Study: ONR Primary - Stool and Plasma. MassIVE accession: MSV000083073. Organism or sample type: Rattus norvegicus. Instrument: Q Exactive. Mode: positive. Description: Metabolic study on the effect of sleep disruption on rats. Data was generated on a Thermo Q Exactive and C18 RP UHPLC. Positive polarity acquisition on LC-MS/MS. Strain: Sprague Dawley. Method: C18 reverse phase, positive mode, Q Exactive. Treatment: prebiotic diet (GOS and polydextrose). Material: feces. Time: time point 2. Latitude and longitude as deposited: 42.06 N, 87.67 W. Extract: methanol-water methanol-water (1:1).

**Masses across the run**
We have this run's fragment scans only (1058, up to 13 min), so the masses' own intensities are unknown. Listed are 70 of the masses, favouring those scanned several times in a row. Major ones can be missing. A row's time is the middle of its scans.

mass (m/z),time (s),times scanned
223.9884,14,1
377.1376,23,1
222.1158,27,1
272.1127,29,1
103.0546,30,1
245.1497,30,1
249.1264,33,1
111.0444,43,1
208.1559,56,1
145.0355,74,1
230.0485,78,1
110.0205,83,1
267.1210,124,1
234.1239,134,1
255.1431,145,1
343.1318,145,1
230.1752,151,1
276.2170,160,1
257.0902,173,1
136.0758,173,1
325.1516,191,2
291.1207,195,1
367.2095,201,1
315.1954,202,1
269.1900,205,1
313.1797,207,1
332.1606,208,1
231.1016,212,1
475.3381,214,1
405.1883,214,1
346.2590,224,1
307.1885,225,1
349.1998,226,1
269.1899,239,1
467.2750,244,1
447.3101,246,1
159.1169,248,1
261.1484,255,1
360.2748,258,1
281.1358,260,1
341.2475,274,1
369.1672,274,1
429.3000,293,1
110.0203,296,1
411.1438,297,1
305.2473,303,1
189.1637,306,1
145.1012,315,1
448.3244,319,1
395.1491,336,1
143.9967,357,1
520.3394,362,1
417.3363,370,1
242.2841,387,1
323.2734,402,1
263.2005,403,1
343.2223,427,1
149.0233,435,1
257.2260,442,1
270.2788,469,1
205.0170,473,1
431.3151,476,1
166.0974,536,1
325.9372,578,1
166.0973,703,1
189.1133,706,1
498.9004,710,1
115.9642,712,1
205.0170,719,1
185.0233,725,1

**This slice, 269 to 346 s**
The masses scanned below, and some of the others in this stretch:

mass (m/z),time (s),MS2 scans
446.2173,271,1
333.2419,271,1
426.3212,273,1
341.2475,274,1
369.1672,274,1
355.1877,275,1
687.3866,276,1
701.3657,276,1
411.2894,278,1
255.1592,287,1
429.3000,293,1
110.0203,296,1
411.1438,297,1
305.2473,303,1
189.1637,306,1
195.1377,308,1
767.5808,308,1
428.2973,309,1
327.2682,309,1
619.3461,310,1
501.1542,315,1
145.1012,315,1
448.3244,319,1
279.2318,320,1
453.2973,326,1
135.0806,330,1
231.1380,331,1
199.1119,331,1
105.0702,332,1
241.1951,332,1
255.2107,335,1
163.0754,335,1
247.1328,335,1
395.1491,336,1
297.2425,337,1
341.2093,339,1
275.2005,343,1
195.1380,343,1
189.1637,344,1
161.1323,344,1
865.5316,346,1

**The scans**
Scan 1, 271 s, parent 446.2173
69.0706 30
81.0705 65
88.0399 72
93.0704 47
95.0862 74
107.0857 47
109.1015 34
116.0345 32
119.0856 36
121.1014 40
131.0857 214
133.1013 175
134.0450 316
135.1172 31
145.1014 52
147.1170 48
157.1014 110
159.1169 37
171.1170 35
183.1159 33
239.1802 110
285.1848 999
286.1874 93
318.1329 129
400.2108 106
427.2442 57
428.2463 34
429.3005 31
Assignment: C24H32NO7+; most likely C24H31NO7 as [M+H]+. No structure assigned.
Annotated peaks:
- 81.0705 = C6H9+
- 88.0399 = C3H6NO2+
- 93.0704 = C7H9+
- 95.0862 = C7H11+
- 107.0857 = C8H11+
- 121.1014 = C9H13+
- 131.0857 = C10H11+
- 133.1013 = C10H13+
- 134.0450 = C4H8NO4+
- 145.1014 = C11H13+
- 147.1170 = C11H15+
- 157.1014 = C12H13+
- 239.1802 = C18H23+
- 285.1848 = C19H25O2+
- 318.1329 = C17H20NO5+

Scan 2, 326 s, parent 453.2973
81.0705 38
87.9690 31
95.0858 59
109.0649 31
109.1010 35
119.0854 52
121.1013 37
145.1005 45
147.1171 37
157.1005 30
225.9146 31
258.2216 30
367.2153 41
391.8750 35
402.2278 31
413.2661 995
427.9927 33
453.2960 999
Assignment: The ion is C27H42NaO4+. This ion alone may not settle the call.
Annotated peaks:
- 95.0858 = C7H11+
- 119.0854 = C9H11+
- 145.1005 = C11H13+
- 413.2661 = C24H38NaO4+ (C3H4 lost)
- 453.2960 = C27H42NaO4+ precursor

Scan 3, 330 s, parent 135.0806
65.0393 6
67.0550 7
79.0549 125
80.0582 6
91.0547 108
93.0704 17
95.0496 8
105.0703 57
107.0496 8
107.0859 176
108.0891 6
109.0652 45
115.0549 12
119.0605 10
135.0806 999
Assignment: The ion is C9H11O+.
Annotated peaks:
- 67.0550 = C5H7+ (C4H4O lost)
- 79.0549 = C6H7+ (C3H4O lost)
- 91.0547 = C7H7+ (C2H4O lost)
- 93.0704 = C7H9+ (C2H2O lost)
- 95.0496 = C6H7O+ (C3H4 lost)
- 105.0703 = C8H9+ (CH2O lost)
- 107.0496 = C7H7O+ (C2H4 lost)
- 107.0859 = C8H11+ (CO lost)
- 109.0652 = C7H9O+ (C2H2 lost)
- 135.0806 = C9H11O+ precursor

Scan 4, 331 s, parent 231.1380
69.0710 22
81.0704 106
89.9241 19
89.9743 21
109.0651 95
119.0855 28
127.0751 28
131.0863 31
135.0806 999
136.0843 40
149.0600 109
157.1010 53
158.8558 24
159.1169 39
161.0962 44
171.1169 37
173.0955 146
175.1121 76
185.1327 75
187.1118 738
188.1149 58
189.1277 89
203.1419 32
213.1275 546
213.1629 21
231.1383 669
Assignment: The ion is C15H19O2+.
Annotated peaks:
- 81.0704 = C6H9+
- 109.0651 = C7H9O+
- 135.0806 = C9H11O+ (C6H8O lost)
- 149.0600 = C9H9O2+ (C6H10 lost)
- 157.1010 = C12H13+ (C3H6O2 lost)
- 161.0962 = C11H13O+ (C4H6O lost)
- 173.0955 = C12H13O+ (C3H6O lost)
- 175.1121 = C12H15O+ (C3H4O lost)
- 185.1327 = C14H17+ (CH2O2 lost)
- 187.1118 = C13H15O+ (C2H4O lost)
- 189.1277 = C13H17O+ (C2H2O lost)
- 213.1275 = C15H17O+ (H2O lost)
- 231.1383 = C15H19O2+ precursor

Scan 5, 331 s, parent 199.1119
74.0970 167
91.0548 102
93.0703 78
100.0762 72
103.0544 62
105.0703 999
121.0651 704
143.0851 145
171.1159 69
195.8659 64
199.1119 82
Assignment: The ion is C14H15O+.
Annotated peaks:
- 91.0548 = C7H7+
- 93.0703 = C7H9+
- 103.0544 = C8H7+ (C6H8O lost)
- 105.0703 = C8H9+ (C6H6O lost)
- 121.0651 = C8H9O+ (C6H6 lost)
- 143.0851 = C11H11+ (C3H4O lost)
- 199.1119 = C14H15O+ precursor

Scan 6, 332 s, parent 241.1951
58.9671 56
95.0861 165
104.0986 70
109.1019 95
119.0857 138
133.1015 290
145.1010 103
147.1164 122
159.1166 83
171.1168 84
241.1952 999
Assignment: The ion is C18H25+.
Annotated peaks:
- 95.0861 = C7H11+
- 109.1019 = C8H13+
- 119.0857 = C9H11+
- 133.1015 = C10H13+
- 145.1010 = C11H13+ (C7H12 lost)
- 147.1164 = C11H15+ (C7H10 lost)
- 159.1166 = C12H15+ (C6H10 lost)
- 171.1168 = C13H15+ (C5H10 lost)
- 241.1952 = C18H25+ precursor

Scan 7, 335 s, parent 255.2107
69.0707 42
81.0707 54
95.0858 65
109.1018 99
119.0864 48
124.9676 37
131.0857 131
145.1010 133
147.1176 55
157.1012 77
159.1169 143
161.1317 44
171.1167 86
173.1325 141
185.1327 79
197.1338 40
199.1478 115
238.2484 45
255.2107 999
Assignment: The ion is C19H27+.
Annotated peaks:
- 69.0707 = C5H9+
- 81.0707 = C6H9+
- 95.0858 = C7H11+
- 109.1018 = C8H13+
- 119.0864 = C9H11+
- 131.0857 = C10H11+
- 145.1010 = C11H13+
- 147.1176 = C11H15+
- 157.1012 = C12H13+ (C7H14 lost)
- 159.1169 = C12H15+ (C7H12 lost)
- 161.1317 = C12H17+ (C7H10 lost)
- 171.1167 = C13H15+ (C6H12 lost)
- 173.1325 = C13H17+ (C6H10 lost)
- 185.1327 = C14H17+ (C5H10 lost)
- 199.1478 = C15H19+ (C4H8 lost)
- 255.2107 = C19H27+ precursor

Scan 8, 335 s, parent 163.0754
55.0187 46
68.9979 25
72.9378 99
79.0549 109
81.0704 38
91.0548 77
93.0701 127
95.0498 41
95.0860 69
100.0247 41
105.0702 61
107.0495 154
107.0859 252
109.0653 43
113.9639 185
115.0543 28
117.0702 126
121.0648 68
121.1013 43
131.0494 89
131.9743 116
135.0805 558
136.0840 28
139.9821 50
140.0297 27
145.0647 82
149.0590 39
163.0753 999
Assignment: The ion is C10H11O2+.
Annotated peaks:
- 55.0187 = C3H3O+
- 68.9979 = C3HO2+ (C7H10 lost)
- 79.0549 = C6H7+ (C4H4O2 lost)
- 81.0704 = C6H9+ (C4H2O2 lost)
- 91.0548 = C7H7+ (C3H4O2 lost)
- 93.0701 = C7H9+ (C3H2O2 lost)
- 95.0498 = C6H7O+ (C4H4O lost)
- 105.0702 = C8H9+ (C2H2O2 lost)
- 107.0495 = C7H7O+ (C3H4O lost)
- 107.0859 = C8H11+ (C2O2 lost)
- 109.0653 = C7H9O+ (C3H2O lost)
- 115.0543 = C9H7+ (CH4O2 lost)
- 117.0702 = C9H9+ (CH2O2 lost)
- 121.0648 = C8H9O+ (C2H2O lost)
- 131.0494 = C9H7O+ (CH4O lost)
- 135.0805 = C9H11O+ (CO lost)
- 145.0647 = C10H9O+ (H2O lost)
- 149.0590 = C9H9O2+ (CH2 lost)
- 163.0753 = C10H11O2+ precursor

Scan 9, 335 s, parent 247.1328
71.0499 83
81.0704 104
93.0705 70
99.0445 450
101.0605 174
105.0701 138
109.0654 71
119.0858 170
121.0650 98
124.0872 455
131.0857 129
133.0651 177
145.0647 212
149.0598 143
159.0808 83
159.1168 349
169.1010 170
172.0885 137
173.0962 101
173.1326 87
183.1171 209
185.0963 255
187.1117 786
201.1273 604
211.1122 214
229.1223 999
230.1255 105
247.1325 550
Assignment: The ion is C15H19O3+.
Annotated peaks:
- 71.0499 = C4H7O+
- 81.0704 = C6H9+
- 93.0705 = C7H9+
- 99.0445 = C5H7O2+
- 101.0605 = C5H9O2+
- 105.0701 = C8H9+
- 109.0654 = C7H9O+
- 119.0858 = C9H11+
- 121.0650 = C8H9O+
- 131.0857 = C10H11+
- 133.0651 = C9H9O+
- 145.0647 = C10H9O+
- 149.0598 = C9H9O2+ (C6H10O lost)
- 159.0808 = C11H11O+ (C4H8O2 lost)
- 159.1168 = C12H15+ (C3H4O3 lost)
- 169.1010 = C13H13+ (C2H6O3 lost)
- 172.0885 = C12H12O+•
- 173.0962 = C12H13O+ (C3H6O2 lost)
- 173.1326 = C13H17+ (C2H2O3 lost)
- 183.1171 = C14H15+ (CH2O2 + H2O lost)
- 185.0963 = C13H13O+ (C2H6O2 lost)
- 187.1117 = C13H15O+ (C2H4O2 lost)
- 201.1273 = C14H17O+ (CH2O2 lost)
- 211.1122 = C15H15O+ (2 H2O lost)
- 229.1223 = C15H17O2+ (H2O lost)
- 247.1325 = C15H19O3+ precursor

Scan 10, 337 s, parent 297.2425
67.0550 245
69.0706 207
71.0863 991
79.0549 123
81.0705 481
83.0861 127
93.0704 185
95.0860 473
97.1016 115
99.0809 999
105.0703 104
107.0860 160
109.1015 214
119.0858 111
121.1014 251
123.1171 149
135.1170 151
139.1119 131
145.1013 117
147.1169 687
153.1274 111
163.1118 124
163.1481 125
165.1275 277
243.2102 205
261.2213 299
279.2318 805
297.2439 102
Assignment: The ion is C18H33O3+.
Annotated peaks:
- 67.0550 = C5H7+
- 69.0706 = C5H9+
- 71.0863 = C5H11+
- 79.0549 = C6H7+
- 81.0705 = C6H9+
- 83.0861 = C6H11+
- 93.0704 = C7H9+
- 95.0860 = C7H11+
- 97.1016 = C7H13+
- 99.0809 = C6H11O+
- 105.0703 = C8H9+
- 107.0860 = C8H11+
- 109.1015 = C8H13+
- 119.0858 = C9H11+
- 121.1014 = C9H13+
- 123.1171 = C9H15+
- 135.1170 = C10H15+
- 139.1119 = C9H15O+
- 145.1013 = C11H13+
- 147.1169 = C11H15+
- 153.1274 = C10H17O+
- 163.1118 = C11H15O+
- 163.1481 = C12H19+
- 165.1275 = C11H17O+
- 243.2102 = C18H27+ (3 H2O lost)
- 261.2213 = C18H29O+ (2 H2O lost)
- 279.2318 = C18H31O2+ (H2O lost)
- 297.2439 = C18H33O3+ precursor

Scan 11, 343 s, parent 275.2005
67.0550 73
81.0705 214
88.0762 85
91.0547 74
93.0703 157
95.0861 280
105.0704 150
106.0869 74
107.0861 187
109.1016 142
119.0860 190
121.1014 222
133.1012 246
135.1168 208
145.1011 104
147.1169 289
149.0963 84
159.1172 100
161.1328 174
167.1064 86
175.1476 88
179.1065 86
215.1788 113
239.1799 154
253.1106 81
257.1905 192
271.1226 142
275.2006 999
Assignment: The ion is C18H27O2+. Likely class: Fatty Acyls.
Annotated peaks:
- 67.0550 = C5H7+
- 81.0705 = C6H9+
- 91.0547 = C7H7+
- 93.0703 = C7H9+
- 95.0861 = C7H11+
- 105.0704 = C8H9+
- 107.0861 = C8H11+
- 109.1016 = C8H13+
- 119.0860 = C9H11+
- 121.1014 = C9H13+
- 133.1012 = C10H13+
- 135.1168 = C10H15+
- 145.1011 = C11H13+
- 147.1169 = C11H15+
- 149.0963 = C10H13O+
- 159.1172 = C12H15+
- 161.1328 = C12H17+
- 167.1064 = C10H15O2+
- 175.1476 = C13H19+
- 179.1065 = C11H15O2+ (C7H12 lost)
- 215.1788 = C16H23+ (C2H4O2 lost)
- 239.1799 = C18H23+ (2 H2O lost)
- 257.1905 = C18H25O+ (H2O lost)
- 275.2006 = C18H27O2+ precursor

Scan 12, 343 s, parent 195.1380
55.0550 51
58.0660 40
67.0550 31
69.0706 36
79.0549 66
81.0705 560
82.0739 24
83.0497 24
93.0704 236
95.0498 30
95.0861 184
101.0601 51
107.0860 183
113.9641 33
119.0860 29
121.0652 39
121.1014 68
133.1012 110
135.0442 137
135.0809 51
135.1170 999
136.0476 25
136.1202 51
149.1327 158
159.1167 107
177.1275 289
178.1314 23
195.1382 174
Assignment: The ion is C12H19O2+. Likely class: Lactones.
Annotated peaks:
- 55.0550 = C4H7+
- 79.0549 = C6H7+
- 81.0705 = C6H9+
- 93.0704 = C7H9+
- 95.0861 = C7H11+
- 101.0601 = C5H9O2+ (C7H10 lost)
- 107.0860 = C8H11+ (C4H8O2 lost)
- 121.1014 = C9H13+ (C3H6O2 lost)
- 133.1012 = C10H13+ (C2H6O2 lost)
- 135.0809 = C9H11O+ (C3H8O lost)
- 135.1170 = C10H15+ (C2H4O2 lost)
- 149.1327 = C11H17+ (CH2O2 lost)
- 159.1167 = C12H15+ (2 H2O lost)
- 177.1275 = C12H17O+ (H2O lost)
- 195.1382 = C12H19O2+ precursor

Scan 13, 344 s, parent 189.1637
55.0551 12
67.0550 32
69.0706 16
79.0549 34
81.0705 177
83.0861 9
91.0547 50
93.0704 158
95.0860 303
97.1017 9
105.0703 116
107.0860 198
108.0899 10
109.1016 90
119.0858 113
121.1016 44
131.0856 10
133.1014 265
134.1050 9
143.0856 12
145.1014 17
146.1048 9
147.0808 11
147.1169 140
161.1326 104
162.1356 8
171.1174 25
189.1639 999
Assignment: The ion is C14H21+.
Annotated peaks:
- 55.0551 = C4H7+
- 67.0550 = C5H7+
- 69.0706 = C5H9+
- 79.0549 = C6H7+
- 81.0705 = C6H9+
- 91.0547 = C7H7+ (C7H14 lost)
- 93.0704 = C7H9+ (C7H12 lost)
- 95.0860 = C7H11+ (C7H10 lost)
- 105.0703 = C8H9+ (C6H12 lost)
- 107.0860 = C8H11+ (C6H10 lost)
- 109.1016 = C8H13+ (C6H8 lost)
- 119.0858 = C9H11+ (C5H10 lost)
- 121.1016 = C9H13+ (C5H8 lost)
- 133.1014 = C10H13+ (C4H8 lost)
- 145.1014 = C11H13+ (C3H8 lost)
- 147.1169 = C11H15+ (C3H6 lost)
- 161.1326 = C12H17+ (C2H4 lost)
- 189.1639 = C14H21+ precursor

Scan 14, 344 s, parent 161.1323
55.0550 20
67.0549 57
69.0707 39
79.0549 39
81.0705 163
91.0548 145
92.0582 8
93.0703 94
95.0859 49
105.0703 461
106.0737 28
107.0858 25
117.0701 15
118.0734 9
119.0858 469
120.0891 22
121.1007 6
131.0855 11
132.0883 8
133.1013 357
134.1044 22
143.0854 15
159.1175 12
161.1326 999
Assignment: The ion is C12H17+.
Annotated peaks:
- 55.0550 = C4H7+
- 67.0549 = C5H7+ (C7H10 lost)
- 69.0707 = C5H9+ (C7H8 lost)
- 79.0549 = C6H7+ (C6H10 lost)
- 81.0705 = C6H9+ (C6H8 lost)
- 91.0548 = C7H7+ (C5H10 lost)
- 93.0703 = C7H9+ (C5H8 lost)
- 95.0859 = C7H11+ (C5H6 lost)
- 105.0703 = C8H9+ (C4H8 lost)
- 107.0858 = C8H11+ (C4H6 lost)
- 119.0858 = C9H11+ (C3H6 lost)
- 133.1013 = C10H13+ (C2H4 lost)
- 161.1326 = C12H17+ precursor

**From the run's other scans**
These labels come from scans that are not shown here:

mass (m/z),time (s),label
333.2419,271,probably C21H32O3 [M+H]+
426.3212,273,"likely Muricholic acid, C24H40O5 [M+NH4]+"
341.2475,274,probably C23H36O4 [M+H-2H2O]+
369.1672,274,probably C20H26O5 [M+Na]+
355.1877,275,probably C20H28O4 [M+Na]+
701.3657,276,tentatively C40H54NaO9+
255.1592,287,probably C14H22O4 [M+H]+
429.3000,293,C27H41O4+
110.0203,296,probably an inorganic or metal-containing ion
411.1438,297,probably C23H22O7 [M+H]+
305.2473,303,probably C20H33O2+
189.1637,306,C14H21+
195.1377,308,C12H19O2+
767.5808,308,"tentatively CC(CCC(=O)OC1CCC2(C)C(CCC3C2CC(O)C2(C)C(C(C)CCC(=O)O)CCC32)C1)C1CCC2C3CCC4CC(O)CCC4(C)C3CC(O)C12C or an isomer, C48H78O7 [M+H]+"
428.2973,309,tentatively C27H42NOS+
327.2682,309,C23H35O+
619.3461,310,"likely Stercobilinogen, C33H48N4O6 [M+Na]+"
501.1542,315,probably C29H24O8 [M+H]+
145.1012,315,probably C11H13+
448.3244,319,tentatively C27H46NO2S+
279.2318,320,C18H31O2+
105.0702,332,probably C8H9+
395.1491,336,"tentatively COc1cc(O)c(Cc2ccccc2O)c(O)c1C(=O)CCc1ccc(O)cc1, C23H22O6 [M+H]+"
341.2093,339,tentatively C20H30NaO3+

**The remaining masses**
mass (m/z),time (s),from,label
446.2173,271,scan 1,probably C24H31NO7 [M+H]+
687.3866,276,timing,probably [2M+Na]+ of the molecule that gives 355.1877 (C20H28O4)
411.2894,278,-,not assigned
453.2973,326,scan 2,probably C27H42NaO4+
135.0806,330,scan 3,C9H11O+
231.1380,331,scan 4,C15H19O2+
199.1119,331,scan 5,C14H15O+
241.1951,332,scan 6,C18H25+
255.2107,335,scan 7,C19H27+
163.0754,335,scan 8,C10H11O2+
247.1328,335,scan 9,C15H19O3+
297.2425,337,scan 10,C18H33O3+
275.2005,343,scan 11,C18H27O2+
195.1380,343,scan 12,C12H19O2+
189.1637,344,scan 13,C14H21+
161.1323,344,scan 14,C12H17+
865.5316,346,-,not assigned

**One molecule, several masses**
- At 275 s, 2 masses probably come from one molecule, C20H28O4: 355.1877 [M+Na]+ and 687.3866 [2M+Na]+.